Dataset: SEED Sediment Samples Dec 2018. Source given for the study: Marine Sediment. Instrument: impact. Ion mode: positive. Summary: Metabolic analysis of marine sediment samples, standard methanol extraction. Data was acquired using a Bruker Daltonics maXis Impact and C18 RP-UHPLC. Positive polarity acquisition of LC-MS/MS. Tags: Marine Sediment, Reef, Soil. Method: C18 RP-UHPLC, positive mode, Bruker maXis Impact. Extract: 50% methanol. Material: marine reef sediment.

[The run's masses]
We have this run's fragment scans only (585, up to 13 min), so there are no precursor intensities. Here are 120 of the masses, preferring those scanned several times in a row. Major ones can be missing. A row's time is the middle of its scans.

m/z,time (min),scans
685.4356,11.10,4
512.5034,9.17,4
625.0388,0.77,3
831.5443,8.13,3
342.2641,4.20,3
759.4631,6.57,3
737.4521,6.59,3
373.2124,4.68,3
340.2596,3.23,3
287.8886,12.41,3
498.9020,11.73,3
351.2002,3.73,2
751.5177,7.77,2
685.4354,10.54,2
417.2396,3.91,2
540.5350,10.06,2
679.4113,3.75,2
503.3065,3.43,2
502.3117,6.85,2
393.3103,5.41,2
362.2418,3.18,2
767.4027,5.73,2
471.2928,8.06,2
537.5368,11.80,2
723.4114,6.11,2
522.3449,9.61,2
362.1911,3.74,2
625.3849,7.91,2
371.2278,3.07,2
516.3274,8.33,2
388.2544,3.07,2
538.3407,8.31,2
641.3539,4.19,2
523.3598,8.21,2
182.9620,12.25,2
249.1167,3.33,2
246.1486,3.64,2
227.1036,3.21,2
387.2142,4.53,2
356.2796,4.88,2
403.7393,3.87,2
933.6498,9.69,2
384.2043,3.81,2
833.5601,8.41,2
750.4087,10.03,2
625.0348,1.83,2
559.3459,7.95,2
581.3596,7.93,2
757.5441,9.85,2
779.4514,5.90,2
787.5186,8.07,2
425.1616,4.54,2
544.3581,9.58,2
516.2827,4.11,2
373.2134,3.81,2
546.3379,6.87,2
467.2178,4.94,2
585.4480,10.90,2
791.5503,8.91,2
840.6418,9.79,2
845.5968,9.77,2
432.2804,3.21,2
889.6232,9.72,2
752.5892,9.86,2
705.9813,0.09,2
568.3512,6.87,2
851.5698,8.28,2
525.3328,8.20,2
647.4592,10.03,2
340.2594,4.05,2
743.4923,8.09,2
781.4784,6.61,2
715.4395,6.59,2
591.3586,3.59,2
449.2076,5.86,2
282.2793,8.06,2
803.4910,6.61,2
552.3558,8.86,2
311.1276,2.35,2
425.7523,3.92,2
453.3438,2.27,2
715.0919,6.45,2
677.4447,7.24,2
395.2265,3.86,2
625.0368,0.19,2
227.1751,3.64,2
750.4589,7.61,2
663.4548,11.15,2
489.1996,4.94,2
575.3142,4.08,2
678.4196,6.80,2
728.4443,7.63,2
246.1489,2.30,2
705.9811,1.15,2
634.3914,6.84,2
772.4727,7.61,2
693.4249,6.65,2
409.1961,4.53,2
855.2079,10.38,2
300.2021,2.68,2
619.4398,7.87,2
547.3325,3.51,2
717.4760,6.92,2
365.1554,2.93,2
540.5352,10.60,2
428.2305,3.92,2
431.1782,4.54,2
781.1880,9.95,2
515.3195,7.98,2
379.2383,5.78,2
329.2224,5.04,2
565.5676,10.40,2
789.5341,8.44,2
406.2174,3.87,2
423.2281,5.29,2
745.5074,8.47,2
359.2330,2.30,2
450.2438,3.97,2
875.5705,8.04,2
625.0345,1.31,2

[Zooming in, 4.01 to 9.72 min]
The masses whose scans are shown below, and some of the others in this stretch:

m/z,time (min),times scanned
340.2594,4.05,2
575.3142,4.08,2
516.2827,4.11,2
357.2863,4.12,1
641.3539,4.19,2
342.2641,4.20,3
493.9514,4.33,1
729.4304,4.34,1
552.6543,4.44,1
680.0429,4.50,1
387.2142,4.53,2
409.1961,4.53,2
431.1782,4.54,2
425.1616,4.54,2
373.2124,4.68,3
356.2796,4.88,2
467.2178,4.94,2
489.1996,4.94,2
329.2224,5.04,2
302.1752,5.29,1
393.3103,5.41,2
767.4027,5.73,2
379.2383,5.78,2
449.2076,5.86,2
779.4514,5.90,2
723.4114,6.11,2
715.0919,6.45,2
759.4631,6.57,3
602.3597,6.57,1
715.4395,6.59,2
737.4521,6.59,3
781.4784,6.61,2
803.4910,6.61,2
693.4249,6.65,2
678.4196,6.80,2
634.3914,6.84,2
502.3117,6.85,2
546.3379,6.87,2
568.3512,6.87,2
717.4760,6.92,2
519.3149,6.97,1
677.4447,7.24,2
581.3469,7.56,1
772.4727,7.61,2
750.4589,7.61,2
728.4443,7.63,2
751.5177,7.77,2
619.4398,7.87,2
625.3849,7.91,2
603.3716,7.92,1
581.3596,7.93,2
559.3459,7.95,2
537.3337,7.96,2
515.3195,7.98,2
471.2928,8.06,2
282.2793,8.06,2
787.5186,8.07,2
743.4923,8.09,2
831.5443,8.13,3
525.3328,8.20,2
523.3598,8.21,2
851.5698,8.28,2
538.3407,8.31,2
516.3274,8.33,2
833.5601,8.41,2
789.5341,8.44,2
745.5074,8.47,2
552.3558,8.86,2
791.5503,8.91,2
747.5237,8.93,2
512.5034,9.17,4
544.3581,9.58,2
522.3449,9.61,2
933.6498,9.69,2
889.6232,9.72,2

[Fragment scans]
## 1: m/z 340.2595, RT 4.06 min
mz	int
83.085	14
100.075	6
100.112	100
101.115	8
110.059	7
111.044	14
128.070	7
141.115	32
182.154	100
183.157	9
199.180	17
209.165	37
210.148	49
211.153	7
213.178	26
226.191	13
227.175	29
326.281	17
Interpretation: Best ion formula, uncertain: C18H34N3O3+. Estimated probability 0.61.
Candidates for C18H33N3O3 [M+H]+, with the chance of each: 0.23 O=C1CCCCCNC(=O)CCCCC(=O)NCCCCCCN1 (in silico); 0.77 other
Peaks: 83.085 = C6H11+; 100.075 = C5H10NO+; 100.112 = C6H14N+; 110.059 = C6H8NO+; 111.044 = C6H7O2+; 128.070 = C6H10NO2+; 182.154 = C11H20NO+; 199.180 = C11H23N2O+; 209.165 = C12H21N2O+; 210.148 = C12H20NO2+; 226.191 = C12H24N3O+; 227.175 = C12H23N2O2+

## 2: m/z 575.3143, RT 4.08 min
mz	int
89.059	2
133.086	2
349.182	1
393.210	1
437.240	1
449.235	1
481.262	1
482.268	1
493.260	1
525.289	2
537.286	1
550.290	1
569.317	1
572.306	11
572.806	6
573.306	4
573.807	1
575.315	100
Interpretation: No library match. No confident formula. Low-mass fragments fit 133.086 C6H13O3+, 89.059 C4H9O2+. Possible markers: 133.086 (polyethylene glycol unit).

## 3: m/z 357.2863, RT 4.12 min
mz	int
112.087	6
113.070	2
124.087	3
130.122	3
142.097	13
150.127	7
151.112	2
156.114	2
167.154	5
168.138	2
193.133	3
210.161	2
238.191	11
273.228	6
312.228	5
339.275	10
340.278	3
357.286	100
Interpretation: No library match. Tentative formulas, best first: C18H37N4O3+, score 0.89. The first would be C18H36N4O3 as [M+H]+. Under C18H37N4O3+: assigned ions: 339.275 C18H35N4O2+, 312.228 C16H30N3O3+, 273.228 C13H29N4O2+, 238.191 C13H24N3O+, 193.133 C11H17N2O+, 168.138 C10H18NO+, 167.154 C10H19N2+, 156.114 C7H14N3O+, 151.112 C10H15O+, 150.127 C10H16N+, 142.097 C6H12N3O+, 130.122 C7H16NO+, 124.087 C6H10N3+, 113.070 C5H9N2O+, 112.087 C5H10N3+. Precursor loses H2O to 339.275, C2H7N to 312.228.

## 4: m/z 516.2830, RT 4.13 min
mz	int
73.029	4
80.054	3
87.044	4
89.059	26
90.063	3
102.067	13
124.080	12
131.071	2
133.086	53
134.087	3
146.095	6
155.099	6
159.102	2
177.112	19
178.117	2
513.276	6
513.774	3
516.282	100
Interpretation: [M+NH4]+ of C22H42O10S; a weak lead is CCCCCCCCCCCCOCCOCCOCCOC(=O)CC(C(=O)O)S(=O)(=O)O or something close to it. This scan alone may not settle the call. Estimated probability 0.56.
Peaks: 73.029 = C3H5O2+; 87.044 = C4H7O2+; 89.059 = C4H9O2+; 131.071 = C6H11O3+; 133.086 = C6H13O3+; 159.102 = C8H15O3+; 177.112 = C8H17O4+; 516.282 = C22H46NO10S+ (precursor)

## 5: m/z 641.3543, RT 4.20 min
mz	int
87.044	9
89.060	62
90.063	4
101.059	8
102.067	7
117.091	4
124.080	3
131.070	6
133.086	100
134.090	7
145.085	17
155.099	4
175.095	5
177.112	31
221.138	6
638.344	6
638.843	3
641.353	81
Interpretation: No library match. No confident formula. Low-mass fragments fit 145.085 C7H13O3+, 133.086 C6H13O3+, 131.070 C6H11O3+, 101.059 C5H9O2+, 89.060 C4H9O2+, 87.044 C4H7O2+. Possible markers: 133.086 (polyethylene glycol unit), 89.060 (polyethylene glycol unit).

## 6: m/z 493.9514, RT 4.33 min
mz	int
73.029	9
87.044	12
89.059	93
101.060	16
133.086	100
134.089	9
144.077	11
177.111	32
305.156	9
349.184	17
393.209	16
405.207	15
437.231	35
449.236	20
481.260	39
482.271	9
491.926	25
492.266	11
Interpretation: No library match. No confident formula. Low-mass fragments fit 133.086 C6H13O3+, 101.060 C5H9O2+, 87.044 C4H7O2+. Possible markers: 133.086 (polyethylene glycol unit).

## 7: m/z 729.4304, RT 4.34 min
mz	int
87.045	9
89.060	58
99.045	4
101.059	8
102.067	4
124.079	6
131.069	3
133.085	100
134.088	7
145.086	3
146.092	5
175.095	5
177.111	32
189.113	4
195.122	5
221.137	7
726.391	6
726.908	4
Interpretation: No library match. No confident formula. Low-mass fragments fit 146.092 C5H12N3O2+, 133.085 C6H13O3+, 89.060 C4H9O2+. Possible markers: 133.085 (polyethylene glycol unit), 89.060 (polyethylene glycol unit).

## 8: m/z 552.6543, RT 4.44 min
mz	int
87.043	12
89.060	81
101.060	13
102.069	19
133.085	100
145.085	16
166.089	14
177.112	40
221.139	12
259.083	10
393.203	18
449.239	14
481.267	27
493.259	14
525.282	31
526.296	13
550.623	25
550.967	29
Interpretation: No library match. No confident formula. Low-mass fragments fit 101.060 C5H9O2+, 89.060 C4H9O2+. Possible markers: 89.060 (polyethylene glycol unit).

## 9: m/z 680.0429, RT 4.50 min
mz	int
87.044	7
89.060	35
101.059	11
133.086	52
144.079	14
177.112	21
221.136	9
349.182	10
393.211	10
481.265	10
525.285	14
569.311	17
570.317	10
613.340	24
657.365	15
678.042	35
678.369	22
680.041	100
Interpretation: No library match. No confident formula. Low-mass fragments fit 133.086 C6H13O3+, 101.059 C5H9O2+, 89.060 C4H9O2+, 87.044 C4H7O2+. Possible markers: 133.086 (polyethylene glycol unit), 89.060 (polyethylene glycol unit).

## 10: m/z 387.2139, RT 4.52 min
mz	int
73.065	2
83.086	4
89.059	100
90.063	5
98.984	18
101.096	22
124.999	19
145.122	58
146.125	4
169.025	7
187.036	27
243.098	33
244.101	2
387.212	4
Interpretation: [M+H]+ of C16H35O8P, probably bis[2-(2-butoxyethoxy)ethyl] hydrogen phosphate, CCCCOCCOCCOP(=O)(O)OCCOCCOCCCC. Estimated probability 0.70. Likely class: Organic phosphoric acids and derivatives.
Candidates for C16H35O8P [M+H]+, with the chance of each: 0.70 bis[2-(2-butoxyethoxy)ethyl] hydrogen phosphate, CCCCOCCOCCOP(=O)(O)OCCOCCOCCCC; 0.30 other
Peaks: 89.059 = C4H9O2+; 98.984 = H4O4P+; 101.096 = C6H13O+; 124.999 = C2H6O4P+; 145.122 = C8H17O2+; 169.025 = C4H10O5P+; 187.036 = C4H12O6P+; 243.098 = C8H20O6P+; 387.212 = C16H36O8P+ (precursor)

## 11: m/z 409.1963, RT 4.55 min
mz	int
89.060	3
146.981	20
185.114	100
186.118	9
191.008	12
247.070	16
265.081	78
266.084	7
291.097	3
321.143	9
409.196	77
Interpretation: Comes out with scan 10, and together they fit one molecule, C16H35O8P, as [M+H]+ there and [M+Na]+ here. [M+Na]+ of C16H35O8P; best candidate, uncertain: bis[2-(2-butoxyethoxy)ethyl] hydrogen phosphate, CCCCOCCOCCOP(=O)(O)OCCOCCOCCCC. Estimated probability 0.69. Likely class: Organic phosphoric acids and derivatives.
Candidates for C16H35O8P [M+Na]+, with the chance of each: 0.69 bis[2-(2-butoxyethoxy)ethyl] hydrogen phosphate, CCCCOCCOCCOP(=O)(O)OCCOCCOCCCC; 0.31 other
Peaks: 146.981 = C2H5NaO4P+; 185.114 = C8H18NaO3+; 191.008 = C4H9NaO5P+; 247.070 = C8H17NaO5P+; 265.081 = C8H19NaO6P+; 321.143 = C12H27NaO6P+ (C4H8O2 lost); 409.196 = C16H35NaO8P+ (precursor)

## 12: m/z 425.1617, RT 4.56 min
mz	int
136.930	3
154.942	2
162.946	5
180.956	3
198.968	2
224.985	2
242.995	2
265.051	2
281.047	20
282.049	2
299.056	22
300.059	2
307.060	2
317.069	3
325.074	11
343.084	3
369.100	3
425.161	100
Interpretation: Likely metal adduct ion. Estimated probability 0.51.

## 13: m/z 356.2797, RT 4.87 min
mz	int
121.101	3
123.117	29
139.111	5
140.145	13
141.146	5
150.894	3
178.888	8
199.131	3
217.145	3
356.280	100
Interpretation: Ion formula C20H38NO4+; adduct and structure open. Estimated probability 0.98. Likely class: Fatty Acyls. This scan alone may not settle the call.
Peaks: 121.101 = C9H13+; 123.117 = C9H15+; 139.111 = C9H15O+; 356.280 = C20H38NO4+ (precursor)

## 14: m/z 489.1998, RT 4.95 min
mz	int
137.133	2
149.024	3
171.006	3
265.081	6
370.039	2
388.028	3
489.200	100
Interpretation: Best ion formula, uncertain: C26H30N2NaO6+. This scan alone may not settle the call. Estimated probability 0.79.
Peaks: 149.024 = C8H5O3+; 265.081 = C12H13N2O5+; 489.200 = C26H30N2NaO6+ (precursor)

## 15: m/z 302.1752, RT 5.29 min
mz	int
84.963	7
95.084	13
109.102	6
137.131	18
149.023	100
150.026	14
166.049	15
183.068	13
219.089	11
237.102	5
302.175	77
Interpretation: Ion C18H24NO3+, likely [M+H]+ of C18H23NO3; structure open. Estimated probability 0.89.
Candidates for C18H23NO3 [M+H]+, with the chance of each: 0.45 CC1(C)CC2CC(C)(CN2C(=O)c2ccc3c(c2)OCO3)C1; 0.11 CC1(C)CC2CC(C)(CN2C(=O)c2cccc3c2OCO3)C1; 0.05 CC1(C)CC2CC(C)(CN2C(=O)c2ccc(C(=O)O)cc2)C1; 0.39 other
Peaks: 137.131 = C10H17+; 149.023 = C8H5O3+; 166.049 = C8H8NO3+; 183.068 = C12H9NO+•; 219.089 = C12H13NO3+•; 302.175 = C18H24NO3+ (precursor)

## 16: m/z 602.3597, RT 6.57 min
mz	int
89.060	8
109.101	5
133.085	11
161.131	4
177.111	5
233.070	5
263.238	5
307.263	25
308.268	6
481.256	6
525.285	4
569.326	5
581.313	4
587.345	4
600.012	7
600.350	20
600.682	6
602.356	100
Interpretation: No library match. No confident formula. Low-mass fragments fit 109.101 C8H13+, 89.060 C4H9O2+. Possible markers: 89.060 (polyethylene glycol unit).

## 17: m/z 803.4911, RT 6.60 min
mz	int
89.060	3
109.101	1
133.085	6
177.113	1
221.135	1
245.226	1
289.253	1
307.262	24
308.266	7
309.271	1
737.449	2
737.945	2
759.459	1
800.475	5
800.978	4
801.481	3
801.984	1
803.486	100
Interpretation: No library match. No confident formula. Low-mass fragments fit 133.085 C6H13O3+, 89.060 C4H9O2+. Possible markers: 133.085 (polyethylene glycol unit).

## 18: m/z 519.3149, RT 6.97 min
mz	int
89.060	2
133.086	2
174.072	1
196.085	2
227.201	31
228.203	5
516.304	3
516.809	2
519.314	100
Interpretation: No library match. No confident formula. Low-mass fragments fit 133.086 C6H13O3+, 89.060 C4H9O2+.

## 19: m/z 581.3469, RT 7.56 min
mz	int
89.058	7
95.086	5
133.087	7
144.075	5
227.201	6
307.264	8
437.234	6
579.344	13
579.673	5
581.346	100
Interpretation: Best ion formula, uncertain: C33H50NaO7+. This scan alone may not settle the call.

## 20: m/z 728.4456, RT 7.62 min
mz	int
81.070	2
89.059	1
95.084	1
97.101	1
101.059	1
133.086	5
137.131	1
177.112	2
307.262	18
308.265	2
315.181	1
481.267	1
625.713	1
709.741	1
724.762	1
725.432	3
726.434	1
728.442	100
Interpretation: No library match. No confident formula. Low-mass fragments fit 133.086 C6H13O3+, 101.059 C5H9O2+, 97.101 C7H13+, 81.070 C6H9+. Possible markers: 133.086 (polyethylene glycol unit).

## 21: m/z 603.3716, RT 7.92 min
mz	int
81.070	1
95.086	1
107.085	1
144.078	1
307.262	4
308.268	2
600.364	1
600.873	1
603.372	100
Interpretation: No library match. No confident formula. Low-mass fragments fit 107.085 C8H11+, 95.086 C7H11+, 81.070 C6H9+.

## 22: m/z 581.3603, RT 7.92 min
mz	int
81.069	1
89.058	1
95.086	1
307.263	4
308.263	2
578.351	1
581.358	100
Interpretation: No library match. No confident formula. Low-mass fragments fit 95.086 C7H11+, 81.069 C6H9+.

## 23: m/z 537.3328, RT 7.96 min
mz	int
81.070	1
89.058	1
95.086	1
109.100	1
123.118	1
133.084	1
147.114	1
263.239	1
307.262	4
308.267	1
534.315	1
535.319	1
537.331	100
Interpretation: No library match. No confident formula. Low-mass fragments fit 95.086 C7H11+, 81.070 C6H9+.

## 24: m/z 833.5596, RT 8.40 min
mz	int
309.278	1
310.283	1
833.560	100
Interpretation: [M+Na]+ of C42H82O14; a weak lead is CCCCCCCCC=CCCCCCCCC(=O)OCCOCCOCCOCCOCCOCCOCCOCCOCCOCCOCCOCCO or something close to it. Another ion of the same compound would help confirm this. Estimated probability 0.57.
Peaks: 309.278 = C20H37O2+; 833.560 = C42H82NaO14+ (precursor)

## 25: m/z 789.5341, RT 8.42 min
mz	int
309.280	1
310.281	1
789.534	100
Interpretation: Ion formula C40H78NaO13+; adduct and structure open. Another ion of the same compound would help confirm this.

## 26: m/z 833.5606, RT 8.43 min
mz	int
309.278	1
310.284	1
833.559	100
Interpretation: [M+Na]+ of C42H82O14; a weak lead is CCCCCCCCC=CCCCCCCCC(=O)OCCOCCOCCOCCOCCOCCOCCOCCOCCOCCOCCOCCO or something close to it. Another ion of the same compound would help confirm this. Estimated probability 0.57.
Peaks: 309.278 = C20H37O2+; 833.559 = C42H82NaO14+ (precursor)

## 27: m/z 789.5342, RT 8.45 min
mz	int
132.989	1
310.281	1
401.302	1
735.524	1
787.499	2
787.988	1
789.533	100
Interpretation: Best ion formula, uncertain: C40H78NaO13+. Another ion of the same compound would help confirm this.

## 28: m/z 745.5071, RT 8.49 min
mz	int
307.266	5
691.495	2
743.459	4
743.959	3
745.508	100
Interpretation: Ion formula C38H74NaO12+; adduct and structure open. Another ion of the same compound would help confirm this.

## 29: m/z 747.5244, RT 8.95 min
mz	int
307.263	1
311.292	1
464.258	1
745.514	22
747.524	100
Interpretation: Best ion formula, uncertain: C38H76NaO12+. This scan alone may not settle the call.

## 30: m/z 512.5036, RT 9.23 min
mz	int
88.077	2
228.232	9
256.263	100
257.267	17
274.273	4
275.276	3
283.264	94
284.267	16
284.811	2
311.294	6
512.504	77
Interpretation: Ion formula C32H66NO3+; adduct and structure open. This scan alone may not settle the call.

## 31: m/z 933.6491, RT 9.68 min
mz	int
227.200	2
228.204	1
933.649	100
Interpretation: Best ion formula, uncertain: C48H94NaO15+. Estimated probability 0.60.
Candidates for C48H94O15 [M+Na]+, with the chance of each: 0.46 CCCCCCCCCCCC(=O)OCCOCCOCCOCCOCCOCCOCCOCCOCCOCCOCCOCCOC(=O)CCCCCCCCCCC; 0.54 other
Peaks: 227.200 = C14H27O2+; 933.649 = C48H94NaO15+ (precursor)

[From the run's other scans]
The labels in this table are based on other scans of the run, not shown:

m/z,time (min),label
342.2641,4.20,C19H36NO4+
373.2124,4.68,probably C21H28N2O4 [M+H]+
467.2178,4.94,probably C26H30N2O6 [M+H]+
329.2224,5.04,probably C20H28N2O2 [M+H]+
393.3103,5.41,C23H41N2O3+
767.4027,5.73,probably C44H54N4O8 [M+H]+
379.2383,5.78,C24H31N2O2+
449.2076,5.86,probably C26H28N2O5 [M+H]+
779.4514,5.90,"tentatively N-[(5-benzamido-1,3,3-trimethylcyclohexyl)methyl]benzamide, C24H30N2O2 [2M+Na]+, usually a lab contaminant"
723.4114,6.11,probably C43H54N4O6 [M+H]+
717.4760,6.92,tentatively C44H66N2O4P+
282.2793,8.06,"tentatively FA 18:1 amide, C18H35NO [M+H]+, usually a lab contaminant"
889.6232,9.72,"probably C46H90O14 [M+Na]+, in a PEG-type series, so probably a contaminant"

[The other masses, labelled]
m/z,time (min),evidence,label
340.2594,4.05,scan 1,tentatively C18H34N3O3+
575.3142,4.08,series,"probably a PEG-type polymer or detergent, in a series with steps of C2H4O"
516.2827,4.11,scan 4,"tentatively CCCCCCCCCCCCOCCOCCOCCOC(=O)CC(C(=O)O)S(=O)(=O)O or an isomer, C22H42O10S [M+NH4]+, usually a lab contaminant"
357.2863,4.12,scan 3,unassigned
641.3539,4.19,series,"probably a PEG-type polymer or detergent, in a series with steps of C2H4O"
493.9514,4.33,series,"probably a PEG-type polymer or detergent, in a series with steps of C2H4O"
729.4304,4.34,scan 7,unassigned
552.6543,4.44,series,"probably a PEG-type polymer or detergent, in a series with steps of C2H4O"
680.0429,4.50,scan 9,unassigned
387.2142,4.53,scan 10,"likely bis[2-(2-butoxyethoxy)ethyl] hydrogen phosphate, C16H35O8P [M+H]+, usually a lab contaminant"
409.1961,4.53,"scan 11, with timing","probably [M+Na]+ of the molecule that gives 387.2142 (C16H35O8P), usually a lab contaminant"
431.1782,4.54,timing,"probably [M+2Na-H]+ of the molecule that gives 387.2142 (C16H35O8P), usually a lab contaminant"
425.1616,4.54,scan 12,probably a metal adduct ion
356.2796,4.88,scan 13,probably C20H38NO4+
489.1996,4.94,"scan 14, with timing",probably [M+Na]+ of the molecule that gives 467.2178 (C26H30N2O6)
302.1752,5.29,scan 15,probably C18H23NO3 [M+H]+
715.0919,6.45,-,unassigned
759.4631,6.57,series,"probably a PEG-type polymer or detergent, in a series with steps of C2H4O"
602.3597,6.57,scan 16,unassigned
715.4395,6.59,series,"probably a PEG-type polymer or detergent, in a series with steps of C2H4O"
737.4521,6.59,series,"probably a PEG-type polymer or detergent, in a series with steps of C2H4O"
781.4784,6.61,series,"probably a PEG-type polymer or detergent, in a series with steps of C2H4O"
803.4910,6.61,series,"probably a PEG-type polymer or detergent, in a series with steps of C2H4O"
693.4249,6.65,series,"probably a PEG-type polymer or detergent, in a series with steps of C2H4O"
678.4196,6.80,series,"probably a PEG-type polymer or detergent, in a series with steps of C2H4O"
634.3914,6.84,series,"probably a PEG-type polymer or detergent, in a series with steps of C2H4O"
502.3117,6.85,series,"probably a PEG-type polymer or detergent, in a series with steps of C2H4O"
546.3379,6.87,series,"probably a PEG-type polymer or detergent, in a series with steps of C2H4O"
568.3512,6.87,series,"probably a PEG-type polymer or detergent, in a series with steps of C2H4O"
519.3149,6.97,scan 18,unassigned
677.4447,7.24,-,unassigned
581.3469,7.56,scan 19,tentatively C33H50NaO7+
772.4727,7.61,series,"probably a PEG-type polymer or detergent, in a series with steps of C2H4O"
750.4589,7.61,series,"probably a PEG-type polymer or detergent, in a series with steps of C2H4O"
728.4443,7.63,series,"probably a PEG-type polymer or detergent, in a series with steps of C2H4O"
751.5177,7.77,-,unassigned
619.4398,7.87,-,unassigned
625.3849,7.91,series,"probably a PEG-type polymer or detergent, in a series with steps of C2H4O"
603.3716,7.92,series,"probably a PEG-type polymer or detergent, in a series with steps of C2H4O"
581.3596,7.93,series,"probably a PEG-type polymer or detergent, in a series with steps of C2H4O"
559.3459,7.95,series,"probably a PEG-type polymer or detergent, in a series with steps of C2H4O"
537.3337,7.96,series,"probably a PEG-type polymer or detergent, in a series with steps of C2H4O"
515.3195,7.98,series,"probably a PEG-type polymer or detergent, in a series with steps of C2H4O"
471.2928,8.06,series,"probably a PEG-type polymer or detergent, in a series with steps of C2H4O"
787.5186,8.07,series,"probably a PEG-type polymer or detergent, in a series with steps of C2H4O"
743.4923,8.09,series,"probably a PEG-type polymer or detergent, in a series with steps of C2H4O"
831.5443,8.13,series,"probably a PEG-type polymer or detergent, in a series with steps of C2H4O"
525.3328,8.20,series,"probably a PEG-type polymer or detergent, in a series with steps of C2H4O"
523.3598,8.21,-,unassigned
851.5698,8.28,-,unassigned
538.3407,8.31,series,"probably a PEG-type polymer or detergent, in a series with steps of C2H4O"
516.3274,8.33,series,"probably a PEG-type polymer or detergent, in a series with steps of C2H4O"
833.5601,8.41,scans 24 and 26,"tentatively CCCCCCCCC=CCCCCCCCC(=O)OCCOCCOCCOCCOCCOCCOCCOCCOCCOCCOCCOCCO or an isomer, C42H82O14 [M+Na]+, usually a lab contaminant"
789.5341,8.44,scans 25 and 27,"probably C40H78NaO13+, in a PEG-type series, so probably a contaminant"
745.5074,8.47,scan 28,"probably C38H74NaO12+, in a PEG-type series, so probably a contaminant"
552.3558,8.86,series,"probably a PEG-type polymer or detergent, in a series with steps of C2H4O"
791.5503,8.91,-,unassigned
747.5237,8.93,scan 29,tentatively C38H76NaO12+
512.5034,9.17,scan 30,probably C32H66NO3+
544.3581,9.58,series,"probably a PEG-type polymer or detergent, in a series with steps of C2H4O"
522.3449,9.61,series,"probably a PEG-type polymer or detergent, in a series with steps of C2H4O"
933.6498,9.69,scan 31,"tentatively C48H94NaO15+, in a PEG-type series, so probably a contaminant"

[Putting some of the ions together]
- At 4.53 min, 3 masses probably come from one molecule, likely bis[2-(2-butoxyethoxy)ethyl] hydrogen phosphate (C16H35O8P), usually a lab contaminant: 387.2142 [M+H]+, 409.1961 [M+Na]+ and 431.1782 [M+2Na-H]+.
- At 4.94 min, 2 masses probably come from one molecule, C26H30N2O6: 467.2178 [M+H]+ and 489.1996 [M+Na]+.